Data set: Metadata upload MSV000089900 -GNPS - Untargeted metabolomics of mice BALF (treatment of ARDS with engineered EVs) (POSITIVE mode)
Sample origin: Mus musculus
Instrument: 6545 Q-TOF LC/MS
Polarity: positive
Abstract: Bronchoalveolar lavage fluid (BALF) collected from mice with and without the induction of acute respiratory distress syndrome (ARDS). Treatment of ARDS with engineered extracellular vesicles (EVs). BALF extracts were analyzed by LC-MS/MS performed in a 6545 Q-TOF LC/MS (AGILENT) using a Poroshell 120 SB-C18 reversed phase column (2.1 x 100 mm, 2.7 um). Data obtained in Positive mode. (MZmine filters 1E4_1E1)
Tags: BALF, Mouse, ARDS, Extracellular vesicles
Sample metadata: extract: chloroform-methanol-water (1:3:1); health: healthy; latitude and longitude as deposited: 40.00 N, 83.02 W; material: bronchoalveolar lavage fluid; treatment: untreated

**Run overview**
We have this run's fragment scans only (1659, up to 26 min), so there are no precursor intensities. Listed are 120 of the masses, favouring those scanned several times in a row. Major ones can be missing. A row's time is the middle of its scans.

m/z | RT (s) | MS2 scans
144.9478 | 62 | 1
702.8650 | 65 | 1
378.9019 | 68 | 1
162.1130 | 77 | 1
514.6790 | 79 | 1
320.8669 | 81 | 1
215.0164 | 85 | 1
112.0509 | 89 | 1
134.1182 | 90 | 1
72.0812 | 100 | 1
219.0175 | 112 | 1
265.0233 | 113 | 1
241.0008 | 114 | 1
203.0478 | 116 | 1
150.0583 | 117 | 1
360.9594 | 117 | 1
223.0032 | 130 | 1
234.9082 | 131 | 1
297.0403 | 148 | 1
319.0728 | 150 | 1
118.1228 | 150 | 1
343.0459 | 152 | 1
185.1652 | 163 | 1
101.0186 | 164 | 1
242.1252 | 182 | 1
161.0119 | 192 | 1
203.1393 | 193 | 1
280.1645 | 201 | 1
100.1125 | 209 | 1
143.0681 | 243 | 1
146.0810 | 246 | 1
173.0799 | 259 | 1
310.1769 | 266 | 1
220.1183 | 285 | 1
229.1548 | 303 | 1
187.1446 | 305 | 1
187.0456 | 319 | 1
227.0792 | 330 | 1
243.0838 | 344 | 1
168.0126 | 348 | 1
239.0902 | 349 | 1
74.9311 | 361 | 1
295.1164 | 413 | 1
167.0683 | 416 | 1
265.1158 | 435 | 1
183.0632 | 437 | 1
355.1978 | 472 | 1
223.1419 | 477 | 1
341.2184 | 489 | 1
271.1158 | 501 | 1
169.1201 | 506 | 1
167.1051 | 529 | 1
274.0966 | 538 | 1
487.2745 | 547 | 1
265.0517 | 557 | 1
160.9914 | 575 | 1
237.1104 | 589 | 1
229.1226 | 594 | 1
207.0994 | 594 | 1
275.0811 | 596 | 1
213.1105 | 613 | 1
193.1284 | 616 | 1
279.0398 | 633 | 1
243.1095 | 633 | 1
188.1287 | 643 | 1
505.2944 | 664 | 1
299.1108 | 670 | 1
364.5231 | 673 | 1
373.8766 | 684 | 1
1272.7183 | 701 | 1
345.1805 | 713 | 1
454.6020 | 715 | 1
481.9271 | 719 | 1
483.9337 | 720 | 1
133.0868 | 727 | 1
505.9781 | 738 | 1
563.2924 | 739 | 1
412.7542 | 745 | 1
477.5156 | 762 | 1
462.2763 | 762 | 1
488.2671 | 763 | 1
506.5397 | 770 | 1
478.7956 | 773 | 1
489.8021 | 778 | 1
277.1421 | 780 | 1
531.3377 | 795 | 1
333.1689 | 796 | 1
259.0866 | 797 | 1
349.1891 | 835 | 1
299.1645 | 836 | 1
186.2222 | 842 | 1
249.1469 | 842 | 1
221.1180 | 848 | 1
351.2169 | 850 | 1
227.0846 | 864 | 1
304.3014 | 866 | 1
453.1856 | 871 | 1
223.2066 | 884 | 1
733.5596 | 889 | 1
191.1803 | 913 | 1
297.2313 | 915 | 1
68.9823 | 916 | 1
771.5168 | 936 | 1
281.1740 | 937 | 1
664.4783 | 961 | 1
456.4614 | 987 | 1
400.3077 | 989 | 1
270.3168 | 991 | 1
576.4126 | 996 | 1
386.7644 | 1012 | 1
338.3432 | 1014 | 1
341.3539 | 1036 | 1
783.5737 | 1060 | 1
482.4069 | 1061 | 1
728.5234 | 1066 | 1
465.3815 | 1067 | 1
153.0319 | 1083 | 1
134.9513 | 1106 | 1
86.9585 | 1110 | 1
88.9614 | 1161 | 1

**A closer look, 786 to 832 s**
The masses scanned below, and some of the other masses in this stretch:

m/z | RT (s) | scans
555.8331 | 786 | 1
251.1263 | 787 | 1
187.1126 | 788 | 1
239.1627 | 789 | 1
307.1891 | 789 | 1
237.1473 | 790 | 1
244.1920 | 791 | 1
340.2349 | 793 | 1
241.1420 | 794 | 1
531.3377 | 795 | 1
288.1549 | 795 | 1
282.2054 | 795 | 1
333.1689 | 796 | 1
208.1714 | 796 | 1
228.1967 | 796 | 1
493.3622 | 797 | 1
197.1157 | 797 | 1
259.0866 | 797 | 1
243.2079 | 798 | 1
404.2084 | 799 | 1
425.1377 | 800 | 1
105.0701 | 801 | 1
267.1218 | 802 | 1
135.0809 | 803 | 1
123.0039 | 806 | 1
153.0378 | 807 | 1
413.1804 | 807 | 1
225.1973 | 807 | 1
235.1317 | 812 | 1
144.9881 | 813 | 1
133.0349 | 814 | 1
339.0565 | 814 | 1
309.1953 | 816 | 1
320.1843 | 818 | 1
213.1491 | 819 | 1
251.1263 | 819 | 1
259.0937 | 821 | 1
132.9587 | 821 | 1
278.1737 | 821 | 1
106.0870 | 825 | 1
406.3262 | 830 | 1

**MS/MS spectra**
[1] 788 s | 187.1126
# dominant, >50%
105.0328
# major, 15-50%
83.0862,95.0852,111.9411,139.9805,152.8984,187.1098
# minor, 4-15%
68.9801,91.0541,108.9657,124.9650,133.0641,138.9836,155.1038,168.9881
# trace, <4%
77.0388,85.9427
C13H15O+; most likely C13H14O as [M+H]+. No structure assigned. Confidence 0.75.
Peak assignments:
  m/z 83.0862 C6H11+
  m/z 91.0541 C7H7+ (loss of C6H8O)
  m/z 95.0852 C7H11+ (loss of C6H4O)
  m/z 105.0328 C7H5O+ (loss of C6H10)
  m/z 133.0641 C9H9O+ (loss of C4H6)
  m/z 187.1098 C13H15O+ (precursor)

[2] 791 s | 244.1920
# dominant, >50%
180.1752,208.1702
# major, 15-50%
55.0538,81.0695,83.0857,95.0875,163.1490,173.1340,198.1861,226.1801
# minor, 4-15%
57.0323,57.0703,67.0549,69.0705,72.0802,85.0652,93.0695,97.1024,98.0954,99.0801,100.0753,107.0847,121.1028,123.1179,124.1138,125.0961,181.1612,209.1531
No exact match. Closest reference: Brassylic acid, O=C(O)CCCCCCCCCCCC(=O)O ([M+H]+ 245.1747), shifted by -0.9840 (+HN -O). So [M+H]+ of C13H25NO3. The formula is firmer than the structure.
Peak assignments:
  m/z 55.0538 C4H7+
  m/z 57.0703 C4H9+
  m/z 67.0549 C5H7+
  m/z 69.0705 C5H9+
  m/z 72.0802 C4H10N+
  m/z 81.0695 C6H9+
  m/z 83.0857 C6H11+
  m/z 85.0652 C5H9O+
  m/z 93.0695 C7H9+
  m/z 100.0753 C5H10NO+
  m/z 107.0847 C8H11+
  m/z 123.1179 C9H15+
  m/z 125.0961 C8H13O+
  m/z 163.1490 C12H19+
  m/z 180.1752 C12H22N+ (loss of CH2O2 + H2O)
  m/z 198.1861 C12H24NO+ (loss of CH2O2)
  m/z 208.1702 C13H22NO+ (loss of 2 H2O)
  m/z 209.1531 C13H21O2+ (loss of H2O + NH3)
  m/z 226.1801 C13H24NO2+ (loss of H2O)

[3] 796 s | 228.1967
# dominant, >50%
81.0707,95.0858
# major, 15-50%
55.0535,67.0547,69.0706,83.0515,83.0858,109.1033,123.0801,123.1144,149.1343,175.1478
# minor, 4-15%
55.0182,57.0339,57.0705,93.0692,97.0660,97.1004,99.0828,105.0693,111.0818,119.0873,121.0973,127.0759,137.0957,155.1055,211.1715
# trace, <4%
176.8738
The ion is C13H26NO2+. Confidence 1.00.
Peak assignments:
  m/z 55.0182 C3H3O+
  m/z 55.0535 C4H7+
  m/z 57.0339 C3H5O+
  m/z 57.0705 C4H9+
  m/z 67.0547 C5H7+
  m/z 69.0706 C5H9+
  m/z 81.0707 C6H9+
  m/z 83.0858 C6H11+
  m/z 93.0692 C7H9+
  m/z 95.0858 C7H11+
  m/z 97.0660 C6H9O+
  m/z 97.1004 C7H13+
  m/z 105.0693 C8H9+
  m/z 123.0801 C8H11O+
  m/z 127.0759 C7H11O2+
  m/z 155.1055 C9H15O2+ (loss of C4H11N)
  m/z 175.1478 C13H19+ (loss of 2 H2O + NH3)

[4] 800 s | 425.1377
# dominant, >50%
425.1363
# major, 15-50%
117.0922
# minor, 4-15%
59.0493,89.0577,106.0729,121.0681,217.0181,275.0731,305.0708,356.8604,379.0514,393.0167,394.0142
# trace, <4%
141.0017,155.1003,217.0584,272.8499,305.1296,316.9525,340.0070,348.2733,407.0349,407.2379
The ion is C22H26KO6+. This ion alone may not settle the call.

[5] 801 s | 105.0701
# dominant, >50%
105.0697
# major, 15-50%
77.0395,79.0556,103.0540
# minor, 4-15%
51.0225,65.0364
The ion is C8H9+.

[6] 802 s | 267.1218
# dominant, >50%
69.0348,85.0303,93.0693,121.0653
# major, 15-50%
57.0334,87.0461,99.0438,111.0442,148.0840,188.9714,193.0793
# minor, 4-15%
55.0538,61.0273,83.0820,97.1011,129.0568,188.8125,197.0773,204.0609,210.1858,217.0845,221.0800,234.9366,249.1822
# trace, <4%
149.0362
The ion is C14H19O5+. This scan alone may not settle the call.

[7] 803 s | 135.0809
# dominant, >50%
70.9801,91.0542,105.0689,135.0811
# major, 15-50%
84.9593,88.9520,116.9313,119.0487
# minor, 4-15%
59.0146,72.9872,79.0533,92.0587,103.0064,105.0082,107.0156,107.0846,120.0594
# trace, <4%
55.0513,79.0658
C9H11O+; most likely C9H10O as [M+H]+. No structure assigned.

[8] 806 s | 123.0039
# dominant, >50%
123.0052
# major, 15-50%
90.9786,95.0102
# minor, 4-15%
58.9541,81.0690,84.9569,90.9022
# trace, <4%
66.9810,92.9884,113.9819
Reads as inorganic or metal-containing ion. Confidence 0.80.

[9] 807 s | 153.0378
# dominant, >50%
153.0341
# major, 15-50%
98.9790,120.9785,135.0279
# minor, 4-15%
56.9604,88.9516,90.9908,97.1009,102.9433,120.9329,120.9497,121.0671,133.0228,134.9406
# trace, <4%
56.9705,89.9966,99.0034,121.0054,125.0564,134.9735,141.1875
Losses from the precursor: H2O to 135.0279.

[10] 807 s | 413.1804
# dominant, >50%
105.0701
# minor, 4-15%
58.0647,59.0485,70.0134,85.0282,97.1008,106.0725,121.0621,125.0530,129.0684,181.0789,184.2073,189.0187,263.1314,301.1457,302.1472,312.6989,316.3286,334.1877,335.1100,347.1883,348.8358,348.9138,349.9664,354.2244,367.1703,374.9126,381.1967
Unassigned.

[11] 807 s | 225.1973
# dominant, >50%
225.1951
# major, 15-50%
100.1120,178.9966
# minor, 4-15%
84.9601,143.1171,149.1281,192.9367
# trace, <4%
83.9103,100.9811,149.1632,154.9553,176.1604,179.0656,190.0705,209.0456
Tentatively Dicyclohexylurea, O=C(NC1CCCCC1)NC1CCCCC1 (C13H24N2O, [M+H]+). Confidence 0.69.
Peak assignments:
  m/z 100.1120 C6H14N+
  m/z 143.1171 C7H15N2O+ (loss of C6H10)
  m/z 225.1951 C13H25N2O+ (precursor)
Candidates for C13H24N2O [M+H]+, with the chance of each:
  Dicyclohexylurea, O=C(NC1CCCCC1)NC1CCCCC1, p=0.69
  something else, p=0.31

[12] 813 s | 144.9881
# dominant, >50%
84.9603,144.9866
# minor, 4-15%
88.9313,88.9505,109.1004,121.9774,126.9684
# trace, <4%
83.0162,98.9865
Reads as inorganic or metal-containing ion. Confidence 0.80.

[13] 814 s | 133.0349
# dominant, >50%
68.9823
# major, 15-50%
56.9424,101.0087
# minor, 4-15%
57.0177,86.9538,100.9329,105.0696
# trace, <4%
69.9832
Reads as magnesium adduct ion (MgC3H9O4+). Confidence 0.74.

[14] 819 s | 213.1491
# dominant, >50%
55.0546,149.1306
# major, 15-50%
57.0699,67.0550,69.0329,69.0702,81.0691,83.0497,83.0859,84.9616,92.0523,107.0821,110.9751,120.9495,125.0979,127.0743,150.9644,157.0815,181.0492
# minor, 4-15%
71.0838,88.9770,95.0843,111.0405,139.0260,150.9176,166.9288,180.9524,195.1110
The ion is C12H21O3+. Some main peaks are unassigned, so the spectrum may be mixed.

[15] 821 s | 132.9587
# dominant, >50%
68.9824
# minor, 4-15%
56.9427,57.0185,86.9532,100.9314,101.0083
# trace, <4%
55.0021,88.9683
Reads as inorganic or metal-containing ion. Confidence 0.80.

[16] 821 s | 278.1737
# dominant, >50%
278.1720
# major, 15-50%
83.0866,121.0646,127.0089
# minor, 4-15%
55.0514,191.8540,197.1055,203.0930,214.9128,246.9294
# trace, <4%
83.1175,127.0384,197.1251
Ion formula probably C14H25NNaO3+. This ion alone may not settle the call.

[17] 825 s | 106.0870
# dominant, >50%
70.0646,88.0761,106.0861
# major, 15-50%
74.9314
C4H12NO2+; most likely C4H11NO2 as [M+H]+. No structure assigned. Confidence 0.97.
Peak assignments:
  m/z 70.0646 C4H8N+ (loss of 2 H2O)
  m/z 88.0761 C4H10NO+ (loss of H2O)
  m/z 106.0861 C4H12NO2+ (precursor)
Candidates for C4H11NO2 [M+H]+, with the chance of each:
  Diethanolamine, OCCNCCO, p=0.41
  2-hydroxy-N-methylpropan-1-amine oxide, CC(O)C[NH+](C)[O-], p=0.04
  3-aminobutane-1,3-diol, CC(N)(O)CCO, p=0.04
  something else, p=0.51

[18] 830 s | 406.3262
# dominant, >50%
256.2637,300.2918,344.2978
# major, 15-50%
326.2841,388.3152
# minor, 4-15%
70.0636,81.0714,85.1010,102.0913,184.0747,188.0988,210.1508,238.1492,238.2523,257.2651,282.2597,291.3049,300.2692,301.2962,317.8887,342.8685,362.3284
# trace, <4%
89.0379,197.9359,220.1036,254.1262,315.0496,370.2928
Losses from the precursor: H2O to 388.3152.

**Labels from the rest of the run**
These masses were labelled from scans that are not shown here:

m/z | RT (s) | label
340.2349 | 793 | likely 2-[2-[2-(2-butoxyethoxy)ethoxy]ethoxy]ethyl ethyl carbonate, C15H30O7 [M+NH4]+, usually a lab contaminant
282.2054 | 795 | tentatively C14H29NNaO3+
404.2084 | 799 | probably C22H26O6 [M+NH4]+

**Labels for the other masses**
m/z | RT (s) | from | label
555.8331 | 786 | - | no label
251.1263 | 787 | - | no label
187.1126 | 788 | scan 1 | probably C13H14O [M+H]+
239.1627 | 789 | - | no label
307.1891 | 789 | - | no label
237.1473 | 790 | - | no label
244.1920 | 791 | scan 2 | probably C13H25NO3 [M+H]+
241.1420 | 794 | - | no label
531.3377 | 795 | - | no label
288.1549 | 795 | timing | probably [M+2Na-H]+ of the molecule that gives 244.1920 (C13H25NO3)
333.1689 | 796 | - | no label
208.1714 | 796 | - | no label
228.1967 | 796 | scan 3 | C13H26NO2+
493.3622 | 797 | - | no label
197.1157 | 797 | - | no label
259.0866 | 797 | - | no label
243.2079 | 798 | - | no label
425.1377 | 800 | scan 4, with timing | probably [M+K]+ of the molecule that gives 404.2084 (C22H26O6)
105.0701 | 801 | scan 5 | probably C8H9+
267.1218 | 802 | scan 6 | probably C14H19O5+
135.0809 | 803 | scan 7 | probably C9H10O [M+H]+
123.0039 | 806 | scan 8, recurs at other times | probably an inorganic or metal-containing ion (perhaps background, or a peak's tail)
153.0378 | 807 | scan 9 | no label
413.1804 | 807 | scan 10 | no label
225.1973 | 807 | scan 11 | tentatively Dicyclohexylurea, C13H24N2O [M+H]+, usually a lab contaminant
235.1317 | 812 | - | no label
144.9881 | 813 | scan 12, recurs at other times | probably an inorganic or metal-containing ion (perhaps background, or a peak's tail)
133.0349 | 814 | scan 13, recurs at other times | probably a magnesium adduct ion (perhaps background, or a peak's tail)
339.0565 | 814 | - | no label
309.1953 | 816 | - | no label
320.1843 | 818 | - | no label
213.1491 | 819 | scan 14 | probably C12H21O3+ (the spectrum may be mixed)
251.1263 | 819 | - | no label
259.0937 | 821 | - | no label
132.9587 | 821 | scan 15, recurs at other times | probably an inorganic or metal-containing ion (perhaps background, or a peak's tail)
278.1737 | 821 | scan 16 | tentatively C14H25NNaO3+
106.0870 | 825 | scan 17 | probably C4H11NO2 [M+H]+
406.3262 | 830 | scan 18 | no label

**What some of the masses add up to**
- At 791 s, 2 masses probably come from one molecule, C13H25NO3: 244.1920 [M+H]+ and 288.1549 [M+2Na-H]+.
- At 799 s, 2 masses probably come from one molecule, C22H26O6: 404.2084 [M+NH4]+ and 425.1377 [M+K]+.